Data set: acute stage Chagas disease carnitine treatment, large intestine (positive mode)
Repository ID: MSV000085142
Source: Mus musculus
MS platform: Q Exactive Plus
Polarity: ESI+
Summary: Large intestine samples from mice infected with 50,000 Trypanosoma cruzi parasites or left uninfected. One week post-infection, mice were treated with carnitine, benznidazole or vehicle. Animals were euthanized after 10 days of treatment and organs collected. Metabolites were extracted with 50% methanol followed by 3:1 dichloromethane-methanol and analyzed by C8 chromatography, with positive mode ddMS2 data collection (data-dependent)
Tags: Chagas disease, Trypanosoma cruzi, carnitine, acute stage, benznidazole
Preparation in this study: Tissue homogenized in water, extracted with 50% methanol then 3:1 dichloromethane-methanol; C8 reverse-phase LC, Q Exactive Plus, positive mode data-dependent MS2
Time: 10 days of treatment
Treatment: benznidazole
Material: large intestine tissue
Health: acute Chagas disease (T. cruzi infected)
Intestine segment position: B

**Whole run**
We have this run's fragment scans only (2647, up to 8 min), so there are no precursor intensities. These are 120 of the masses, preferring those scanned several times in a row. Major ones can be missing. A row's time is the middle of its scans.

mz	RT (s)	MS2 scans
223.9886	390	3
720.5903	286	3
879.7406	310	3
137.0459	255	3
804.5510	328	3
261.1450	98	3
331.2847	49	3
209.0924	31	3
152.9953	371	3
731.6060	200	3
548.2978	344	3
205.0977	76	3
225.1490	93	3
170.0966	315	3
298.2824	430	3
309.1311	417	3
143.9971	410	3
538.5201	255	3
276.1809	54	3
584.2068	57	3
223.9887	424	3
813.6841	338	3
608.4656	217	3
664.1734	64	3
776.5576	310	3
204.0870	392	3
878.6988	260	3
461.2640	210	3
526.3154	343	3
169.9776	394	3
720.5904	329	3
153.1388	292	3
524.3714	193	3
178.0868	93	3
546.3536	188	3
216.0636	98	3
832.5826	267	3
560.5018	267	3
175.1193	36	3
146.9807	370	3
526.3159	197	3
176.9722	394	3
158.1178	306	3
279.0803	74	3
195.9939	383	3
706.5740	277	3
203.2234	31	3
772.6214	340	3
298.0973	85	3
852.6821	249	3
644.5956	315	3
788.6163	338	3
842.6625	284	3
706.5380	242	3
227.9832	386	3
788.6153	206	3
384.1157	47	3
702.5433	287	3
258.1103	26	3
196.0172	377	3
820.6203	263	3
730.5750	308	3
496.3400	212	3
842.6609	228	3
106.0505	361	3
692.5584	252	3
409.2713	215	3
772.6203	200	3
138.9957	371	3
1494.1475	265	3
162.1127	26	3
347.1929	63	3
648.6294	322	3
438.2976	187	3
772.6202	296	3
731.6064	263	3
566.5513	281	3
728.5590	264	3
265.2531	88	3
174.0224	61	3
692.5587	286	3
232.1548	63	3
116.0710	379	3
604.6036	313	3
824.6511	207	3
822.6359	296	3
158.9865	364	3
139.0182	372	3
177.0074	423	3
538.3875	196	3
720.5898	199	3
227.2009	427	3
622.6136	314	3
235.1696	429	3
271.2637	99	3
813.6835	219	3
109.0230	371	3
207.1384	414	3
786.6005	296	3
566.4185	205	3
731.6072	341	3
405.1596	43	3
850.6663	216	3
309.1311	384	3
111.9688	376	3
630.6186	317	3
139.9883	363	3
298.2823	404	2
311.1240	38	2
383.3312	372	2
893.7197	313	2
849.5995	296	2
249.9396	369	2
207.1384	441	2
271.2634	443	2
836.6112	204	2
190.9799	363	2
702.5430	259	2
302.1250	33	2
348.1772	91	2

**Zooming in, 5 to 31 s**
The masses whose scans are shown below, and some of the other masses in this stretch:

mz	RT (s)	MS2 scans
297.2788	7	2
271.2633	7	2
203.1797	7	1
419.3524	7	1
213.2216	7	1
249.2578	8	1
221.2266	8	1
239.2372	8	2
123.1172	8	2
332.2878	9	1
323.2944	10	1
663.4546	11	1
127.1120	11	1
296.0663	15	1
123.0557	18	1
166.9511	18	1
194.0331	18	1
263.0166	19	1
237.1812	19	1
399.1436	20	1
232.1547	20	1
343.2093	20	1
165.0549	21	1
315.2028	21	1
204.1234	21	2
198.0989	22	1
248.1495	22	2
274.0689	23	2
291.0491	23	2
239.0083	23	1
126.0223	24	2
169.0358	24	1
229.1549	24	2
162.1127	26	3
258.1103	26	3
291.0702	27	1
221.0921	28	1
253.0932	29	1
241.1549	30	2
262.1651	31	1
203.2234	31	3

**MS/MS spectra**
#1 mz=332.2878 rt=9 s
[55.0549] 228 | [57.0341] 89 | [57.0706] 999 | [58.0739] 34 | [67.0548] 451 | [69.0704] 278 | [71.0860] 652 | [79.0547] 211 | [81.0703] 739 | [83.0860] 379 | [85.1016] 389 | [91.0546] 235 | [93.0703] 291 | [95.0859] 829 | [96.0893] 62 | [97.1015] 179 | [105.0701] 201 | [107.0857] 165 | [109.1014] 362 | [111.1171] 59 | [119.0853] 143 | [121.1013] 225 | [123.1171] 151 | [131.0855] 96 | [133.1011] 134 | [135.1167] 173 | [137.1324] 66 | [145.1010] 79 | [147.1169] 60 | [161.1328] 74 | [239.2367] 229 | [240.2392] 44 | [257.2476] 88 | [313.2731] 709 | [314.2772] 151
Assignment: Tentative composition C19H39O4+. The selected precursor is its M+1 isotope peak.

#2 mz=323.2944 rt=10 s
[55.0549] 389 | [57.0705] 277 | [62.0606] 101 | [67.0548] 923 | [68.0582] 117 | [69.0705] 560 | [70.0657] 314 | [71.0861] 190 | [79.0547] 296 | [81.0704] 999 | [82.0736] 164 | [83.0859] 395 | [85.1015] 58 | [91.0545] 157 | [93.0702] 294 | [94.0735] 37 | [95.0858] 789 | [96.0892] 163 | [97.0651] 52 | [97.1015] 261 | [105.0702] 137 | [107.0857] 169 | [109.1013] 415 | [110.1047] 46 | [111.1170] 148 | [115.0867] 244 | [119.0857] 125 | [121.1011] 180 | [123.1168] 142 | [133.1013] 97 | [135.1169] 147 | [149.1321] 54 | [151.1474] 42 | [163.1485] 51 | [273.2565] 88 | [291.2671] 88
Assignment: Low-mass fragments fit 163.1485 C12H19+, 149.1321 C11H17+, 135.1169 C10H15+, 123.1168 C9H15+, 121.1011 C9H13+, 119.0857 C9H11+, 115.0867 C5H11N2O+, 111.1170 C8H15+, 109.1013 C8H13+, 107.0857 C8H11+, 105.0702 C8H9+, 97.1015 C7H13+, 97.0651 C6H9O+, 95.0858 C7H11+, 93.0702 C7H9+, 91.0545 C7H7+, 85.1015 C6H13+, 83.0859 C6H11+, 81.0704 C6H9+, 79.0547 C6H7+, 71.0861 C5H11+, 70.0657 C4H8N+, 69.0705 C5H9+, 67.0548 C5H7+, 62.0606 C2H8NO+, 57.0705 C4H9+, 55.0549 C4H7+. Possible markers: 91.0545 (benzyl or tropylium), 70.0657 (proline immonium). No confident formula. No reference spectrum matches.

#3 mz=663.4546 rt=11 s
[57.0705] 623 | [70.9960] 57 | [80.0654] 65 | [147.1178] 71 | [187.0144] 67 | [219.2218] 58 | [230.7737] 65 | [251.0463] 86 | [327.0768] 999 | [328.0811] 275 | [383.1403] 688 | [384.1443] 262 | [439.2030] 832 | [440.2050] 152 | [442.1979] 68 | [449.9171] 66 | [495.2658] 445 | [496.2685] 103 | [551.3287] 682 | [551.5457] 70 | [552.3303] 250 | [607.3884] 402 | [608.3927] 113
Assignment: The ion is C42H64O4P+. Class: Organic phosphoric acids and derivatives. This scan alone may not settle the call.
Peaks:
57.0705: C4H9+
147.1178: C11H15+
251.0463: C12H12O4P+
383.1403: C22H24O4P+
439.2030: C26H32O4P+
495.2658: C30H40O4P+
551.3287: C34H48O4P+

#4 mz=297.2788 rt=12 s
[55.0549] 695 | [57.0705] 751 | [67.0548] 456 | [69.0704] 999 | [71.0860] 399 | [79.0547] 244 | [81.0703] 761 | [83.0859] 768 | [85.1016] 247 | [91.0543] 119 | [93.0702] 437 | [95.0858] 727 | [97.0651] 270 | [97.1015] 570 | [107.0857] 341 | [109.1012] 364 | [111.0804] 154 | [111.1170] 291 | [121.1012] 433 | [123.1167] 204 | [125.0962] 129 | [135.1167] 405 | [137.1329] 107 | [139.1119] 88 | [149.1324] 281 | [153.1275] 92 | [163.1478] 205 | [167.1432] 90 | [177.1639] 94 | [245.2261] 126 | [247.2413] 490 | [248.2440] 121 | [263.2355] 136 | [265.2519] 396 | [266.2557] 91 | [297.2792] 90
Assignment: A weak lead: FA 18:1 methyl ester, C19H36O2, [M+H]+.
Peaks:
55.0549: C4H7+
57.0705: C4H9+
67.0548: C5H7+
69.0704: C5H9+
71.0860: C5H11+
79.0547: C6H7+
81.0703: C6H9+
83.0859: C6H11+
85.1016: C6H13+
91.0543: C7H7+
93.0702: C7H9+
95.0858: C7H11+
97.0651: C6H9O+
97.1015: C7H13+
107.0857: C8H11+
109.1012: C8H13+
111.0804: C7H11O+
111.1170: C8H15+
121.1012: C9H13+
123.1167: C9H15+
125.0962: C8H13O+
135.1167: C10H15+
137.1329: C10H17+
139.1119: C9H15O+
149.1324: C11H17+
153.1275: C10H17O+
163.1478: C12H19+
167.1432: C11H19O+
245.2261: C18H29+
247.2413: C18H31+
265.2519: C18H33O+
297.2792: C19H37O2+ precursor

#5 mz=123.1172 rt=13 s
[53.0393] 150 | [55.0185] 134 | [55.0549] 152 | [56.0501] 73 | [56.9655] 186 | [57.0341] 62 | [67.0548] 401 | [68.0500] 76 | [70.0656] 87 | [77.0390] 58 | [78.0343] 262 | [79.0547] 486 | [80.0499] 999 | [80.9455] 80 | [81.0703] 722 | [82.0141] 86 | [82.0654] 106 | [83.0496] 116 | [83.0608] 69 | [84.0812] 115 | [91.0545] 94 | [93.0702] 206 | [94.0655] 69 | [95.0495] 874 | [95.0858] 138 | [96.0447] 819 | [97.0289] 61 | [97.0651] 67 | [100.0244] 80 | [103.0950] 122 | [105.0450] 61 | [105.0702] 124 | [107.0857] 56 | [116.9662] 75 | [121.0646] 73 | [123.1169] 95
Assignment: Precursor loses C2H4 to 95.0858, C3H6 to 81.0703, C4H8 to 67.0548, C5H8 to 55.0549. Low-mass fragments fit 107.0857 C8H11+, 95.0858 C7H11+, 93.0702 C7H9+, 81.0703 C6H9+, 79.0547 C6H7+, 67.0548 C5H7+, 55.0549 C4H7+, 53.0393 C4H5+. No confident formula. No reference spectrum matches.

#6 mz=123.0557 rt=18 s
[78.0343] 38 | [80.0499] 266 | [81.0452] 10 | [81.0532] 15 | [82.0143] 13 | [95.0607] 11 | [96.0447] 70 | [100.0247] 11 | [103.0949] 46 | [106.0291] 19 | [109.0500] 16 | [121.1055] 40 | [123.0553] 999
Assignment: [M+H]+ of C6H6N2O, probably Nicotinamide, NC(=O)c1cccnc1. Class: Pyridines and derivatives.
Peaks:
78.0343: C5H4N+
80.0499: C5H6N+
95.0607: C5H7N2+
96.0447: C5H6NO+
106.0291: C6H4NO+
123.0553: C6H7N2O+ precursor
Candidates for C6H6N2O [M+H]+, with the chance of each:
Nicotinamide, NC(=O)c1cccnc1, p=0.87
not listed, p=0.13

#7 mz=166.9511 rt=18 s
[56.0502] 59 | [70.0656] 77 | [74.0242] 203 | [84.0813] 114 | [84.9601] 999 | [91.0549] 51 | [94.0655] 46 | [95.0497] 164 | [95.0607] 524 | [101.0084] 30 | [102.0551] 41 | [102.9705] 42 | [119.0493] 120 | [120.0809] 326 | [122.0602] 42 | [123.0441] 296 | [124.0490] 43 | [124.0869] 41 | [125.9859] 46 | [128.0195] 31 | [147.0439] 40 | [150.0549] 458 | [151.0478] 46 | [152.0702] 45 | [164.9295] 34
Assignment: No confident formula. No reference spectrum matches.

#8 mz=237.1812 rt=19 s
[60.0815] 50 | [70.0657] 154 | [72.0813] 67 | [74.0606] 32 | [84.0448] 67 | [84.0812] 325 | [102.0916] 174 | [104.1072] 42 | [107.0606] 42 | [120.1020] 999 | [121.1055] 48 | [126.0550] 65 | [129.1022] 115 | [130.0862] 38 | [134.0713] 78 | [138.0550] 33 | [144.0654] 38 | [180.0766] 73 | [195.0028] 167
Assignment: Tentative composition C10H25N2O4+. The call may need more than this one scan.
Peaks:
60.0815: C3H10N+
70.0657: C4H8N+
72.0813: C4H10N+
84.0448: C4H6NO+
84.0812: C5H10N+
102.0916: C5H12NO+
104.1072: C5H14NO+
107.0606: C6H7N2+
120.1020: C5H14NO2+
126.0550: C6H8NO2+
129.1022: C6H13N2O+

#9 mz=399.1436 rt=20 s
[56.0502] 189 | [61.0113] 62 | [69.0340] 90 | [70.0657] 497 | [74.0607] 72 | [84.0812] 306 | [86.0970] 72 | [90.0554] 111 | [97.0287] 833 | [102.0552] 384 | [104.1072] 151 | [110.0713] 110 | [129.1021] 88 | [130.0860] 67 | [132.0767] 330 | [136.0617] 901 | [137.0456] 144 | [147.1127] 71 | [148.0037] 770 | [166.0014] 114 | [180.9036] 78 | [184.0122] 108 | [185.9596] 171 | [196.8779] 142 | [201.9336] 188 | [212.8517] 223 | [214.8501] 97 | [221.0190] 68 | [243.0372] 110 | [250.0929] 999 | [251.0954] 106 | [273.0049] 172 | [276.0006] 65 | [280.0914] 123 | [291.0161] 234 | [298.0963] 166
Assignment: [M]+ of C15H23N6O5S, probably S-adenosyl-L-methionine, C[S+](CCC(N)C(=O)O)CC1OC(n2cnc3c(N)ncnc32)C(O)C1O. Class: 5'-deoxyribonucleosides.
Peaks:
56.0502: C3H6N+
61.0113: C2H5S+
69.0340: C4H5O+
70.0657: C4H8N+
74.0607: C3H8NO+
84.0812: C5H10N+
86.0970: C5H12N+
90.0554: C3H8NO2+
97.0287: C5H5O2+
102.0552: C4H8NO2+
104.1072: C5H14NO+
110.0713: C5H8N3+
129.1021: C6H13N2O+
130.0860: C6H12NO2+
132.0767: C4H10N3O2+
147.1127: C6H15N2O2+
184.0122: C6H4N2O5+•
221.0190: C9H5N2O5+
250.0929: C10H12N5O3+
273.0049: C6H5N6O5S+
280.0914: C10H12N6O4+•
298.0963: C11H16N5O3S+
Candidates for C15H23N6O5S [M]+, with the chance of each:
S-adenosyl-L-methionine, C[S+](CCC(N)C(=O)O)CC1OC(n2cnc3c(N)ncnc32)C(O)C1O, p=0.80
not listed, p=0.20

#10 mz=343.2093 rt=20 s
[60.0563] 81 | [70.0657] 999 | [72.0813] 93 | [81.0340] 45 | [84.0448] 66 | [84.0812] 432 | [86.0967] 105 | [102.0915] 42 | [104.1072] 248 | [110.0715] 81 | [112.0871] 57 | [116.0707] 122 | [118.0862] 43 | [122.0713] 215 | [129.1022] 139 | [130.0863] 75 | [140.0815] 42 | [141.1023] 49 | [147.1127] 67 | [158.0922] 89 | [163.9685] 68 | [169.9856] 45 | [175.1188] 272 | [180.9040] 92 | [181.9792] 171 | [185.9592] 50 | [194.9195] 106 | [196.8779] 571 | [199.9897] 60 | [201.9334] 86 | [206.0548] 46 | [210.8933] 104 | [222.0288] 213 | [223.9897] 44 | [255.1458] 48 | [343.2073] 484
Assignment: Tentatively alanylprolylarginine, CC(N)C(=O)N1CCCC1C(=O)NC(CCCN=C(N)N)C(=O)O or a related isomer (C14H26N6O4, [M+H]+). This scan alone may not settle the call.
Peaks:
70.0657: C4H8N+
72.0813: C4H10N+
81.0340: C5H5O+
84.0448: C4H6NO+
84.0812: C5H10N+
86.0967: C5H12N+
102.0915: C5H12NO+
104.1072: C5H14NO+
110.0715: C5H8N3+
112.0871: C5H10N3+
116.0707: C5H10NO2+
118.0862: C5H12NO2+
122.0713: C6H8N3+
129.1022: C6H13N2O+
130.0863: C6H12NO2+
140.0815: C6H10N3O+
141.1023: C7H13N2O+
147.1127: C6H15N2O2+
158.0922: C6H12N3O2+
175.1188: C6H15N4O2+
255.1458: C11H19N4O3+
343.2073: C14H27N6O4+ precursor

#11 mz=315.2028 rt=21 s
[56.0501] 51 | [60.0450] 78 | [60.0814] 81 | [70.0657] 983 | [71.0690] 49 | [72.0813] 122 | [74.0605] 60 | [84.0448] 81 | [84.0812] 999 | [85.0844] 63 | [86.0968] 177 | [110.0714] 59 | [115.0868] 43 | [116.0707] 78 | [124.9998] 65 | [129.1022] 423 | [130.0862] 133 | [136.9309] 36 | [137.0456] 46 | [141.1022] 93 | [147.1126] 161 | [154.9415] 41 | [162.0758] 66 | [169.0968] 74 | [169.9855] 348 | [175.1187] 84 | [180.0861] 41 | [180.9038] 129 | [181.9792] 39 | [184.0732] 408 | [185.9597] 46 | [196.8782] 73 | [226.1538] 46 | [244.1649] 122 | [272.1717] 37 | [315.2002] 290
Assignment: Low-mass fragments fit 147.1126 C6H15N2O2+, 116.0707 C5H10NO2+, 110.0714 C5H8N3+, 86.0968 C5H12N+, 84.0812 C5H10N+, 84.0448 C4H6NO+, 74.0605 C3H8NO+, 72.0813 C4H10N+, 70.0657 C4H8N+, 60.0814 C3H10N+, 60.0450 C2H6NO+, 56.0501 C3H6N+. Possible markers: 84.0812 (lysine or pipecolate immonium), 70.0657 (proline immonium). Candidate ion formulas, none certain: C14H27N4O4+, score 0.21. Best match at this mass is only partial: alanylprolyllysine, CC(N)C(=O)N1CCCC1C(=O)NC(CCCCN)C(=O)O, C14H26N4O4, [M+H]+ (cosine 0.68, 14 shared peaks).

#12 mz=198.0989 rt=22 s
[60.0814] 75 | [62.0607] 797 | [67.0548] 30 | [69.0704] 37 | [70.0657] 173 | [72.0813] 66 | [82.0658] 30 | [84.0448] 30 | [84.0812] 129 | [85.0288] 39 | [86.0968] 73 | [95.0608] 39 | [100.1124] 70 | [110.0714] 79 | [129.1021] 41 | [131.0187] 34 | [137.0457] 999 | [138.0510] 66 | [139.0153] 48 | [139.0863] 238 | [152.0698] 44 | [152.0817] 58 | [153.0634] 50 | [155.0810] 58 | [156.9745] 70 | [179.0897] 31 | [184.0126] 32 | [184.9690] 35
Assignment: Low-mass fragments fit 152.0817 C7H10N3O+, 110.0714 C5H8N3+, 86.0968 C5H12N+, 72.0813 C4H10N+, 70.0657 C4H8N+, 62.0607 C2H8NO+, 60.0814 C3H10N+. Possible markers: 70.0657 (proline immonium). No confident formula. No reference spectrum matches.

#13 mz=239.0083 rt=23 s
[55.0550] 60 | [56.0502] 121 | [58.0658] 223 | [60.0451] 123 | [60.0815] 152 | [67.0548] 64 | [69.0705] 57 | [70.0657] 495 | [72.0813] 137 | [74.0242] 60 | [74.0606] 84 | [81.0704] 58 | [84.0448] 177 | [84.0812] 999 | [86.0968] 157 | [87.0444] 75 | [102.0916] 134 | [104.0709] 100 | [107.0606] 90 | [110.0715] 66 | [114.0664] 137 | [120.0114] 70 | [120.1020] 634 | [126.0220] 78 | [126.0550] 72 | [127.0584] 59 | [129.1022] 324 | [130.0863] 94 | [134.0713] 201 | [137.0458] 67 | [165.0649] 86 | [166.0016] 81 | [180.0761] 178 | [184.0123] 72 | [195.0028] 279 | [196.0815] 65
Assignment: Low-mass fragments fit 87.0444 C4H7O2+, 84.0448 C4H6NO+, 74.0606 C3H8NO+, 74.0242 C2H4NO2+, 60.0451 C2H6NO+, 58.0658 C3H8N+, 56.0502 C3H6N+. Possible markers: 84.0448 (glutamate or glutamine fragment). No confident formula. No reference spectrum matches.

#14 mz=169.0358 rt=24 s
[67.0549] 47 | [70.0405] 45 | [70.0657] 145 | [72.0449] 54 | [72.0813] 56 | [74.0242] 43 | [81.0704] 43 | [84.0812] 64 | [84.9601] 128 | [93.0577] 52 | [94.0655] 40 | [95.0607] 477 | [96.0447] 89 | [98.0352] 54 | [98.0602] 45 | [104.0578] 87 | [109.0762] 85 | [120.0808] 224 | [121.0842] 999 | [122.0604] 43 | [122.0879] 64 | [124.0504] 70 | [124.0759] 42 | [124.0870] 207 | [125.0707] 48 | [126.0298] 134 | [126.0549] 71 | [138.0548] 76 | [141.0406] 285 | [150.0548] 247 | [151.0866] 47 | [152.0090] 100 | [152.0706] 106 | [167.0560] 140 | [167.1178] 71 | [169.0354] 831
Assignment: The ion is C5H5N4O3+. Some main peaks are unassigned, so the spectrum may be mixed.

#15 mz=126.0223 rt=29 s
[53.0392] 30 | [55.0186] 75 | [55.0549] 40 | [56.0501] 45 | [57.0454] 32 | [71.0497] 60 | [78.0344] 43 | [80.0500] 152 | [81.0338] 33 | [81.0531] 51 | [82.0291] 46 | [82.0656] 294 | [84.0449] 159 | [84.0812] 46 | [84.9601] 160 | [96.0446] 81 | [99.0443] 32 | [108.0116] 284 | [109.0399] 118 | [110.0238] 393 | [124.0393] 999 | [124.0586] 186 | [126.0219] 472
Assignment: Tentative composition C2H8NO3S+. Some main peaks are unassigned, so the spectrum may be mixed.

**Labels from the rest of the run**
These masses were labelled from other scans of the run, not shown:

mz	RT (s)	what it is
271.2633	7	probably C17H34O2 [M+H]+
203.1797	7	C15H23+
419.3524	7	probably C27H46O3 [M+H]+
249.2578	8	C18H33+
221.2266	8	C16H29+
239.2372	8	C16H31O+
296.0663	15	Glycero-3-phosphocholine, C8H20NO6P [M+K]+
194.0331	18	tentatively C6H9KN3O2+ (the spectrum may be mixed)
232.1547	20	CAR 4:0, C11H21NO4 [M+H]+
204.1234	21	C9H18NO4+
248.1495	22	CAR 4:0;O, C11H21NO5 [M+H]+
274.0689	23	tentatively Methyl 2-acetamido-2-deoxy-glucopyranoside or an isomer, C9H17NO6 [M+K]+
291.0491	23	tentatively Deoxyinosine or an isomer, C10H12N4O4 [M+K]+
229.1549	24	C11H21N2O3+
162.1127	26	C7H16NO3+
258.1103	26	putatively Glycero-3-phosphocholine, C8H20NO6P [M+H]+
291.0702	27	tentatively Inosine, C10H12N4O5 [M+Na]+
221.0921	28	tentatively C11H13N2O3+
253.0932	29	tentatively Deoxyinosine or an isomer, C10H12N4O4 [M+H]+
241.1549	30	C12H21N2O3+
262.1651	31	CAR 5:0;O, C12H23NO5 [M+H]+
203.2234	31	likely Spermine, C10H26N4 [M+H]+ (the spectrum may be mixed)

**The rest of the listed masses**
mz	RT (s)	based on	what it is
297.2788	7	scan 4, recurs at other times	tentatively FA 18:1 methyl ester, C19H36O2 [M+H]+ (perhaps background, or a peak's tail)
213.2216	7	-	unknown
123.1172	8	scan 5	unknown
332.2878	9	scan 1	perhaps an isotope peak of C19H39O4+
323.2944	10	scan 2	unknown
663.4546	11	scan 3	probably C42H64O4P+
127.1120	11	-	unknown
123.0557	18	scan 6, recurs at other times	likely Nicotinamide, C6H6N2O [M+H]+ (perhaps background, or a peak's tail)
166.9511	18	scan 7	unknown
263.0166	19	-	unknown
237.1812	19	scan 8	tentatively C10H25N2O4+
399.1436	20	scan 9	likely S-adenosyl-L-methionine, C15H23N6O5S [M]+
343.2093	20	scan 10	tentatively alanylprolylarginine or an isomer, C14H26N6O4 [M+H]+
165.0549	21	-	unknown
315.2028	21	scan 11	unknown
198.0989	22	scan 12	unknown
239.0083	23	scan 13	unknown
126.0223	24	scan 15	tentatively C2H8NO3S+ (the spectrum may be mixed)
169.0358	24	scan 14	probably C5H5N4O3+ (the spectrum may be mixed)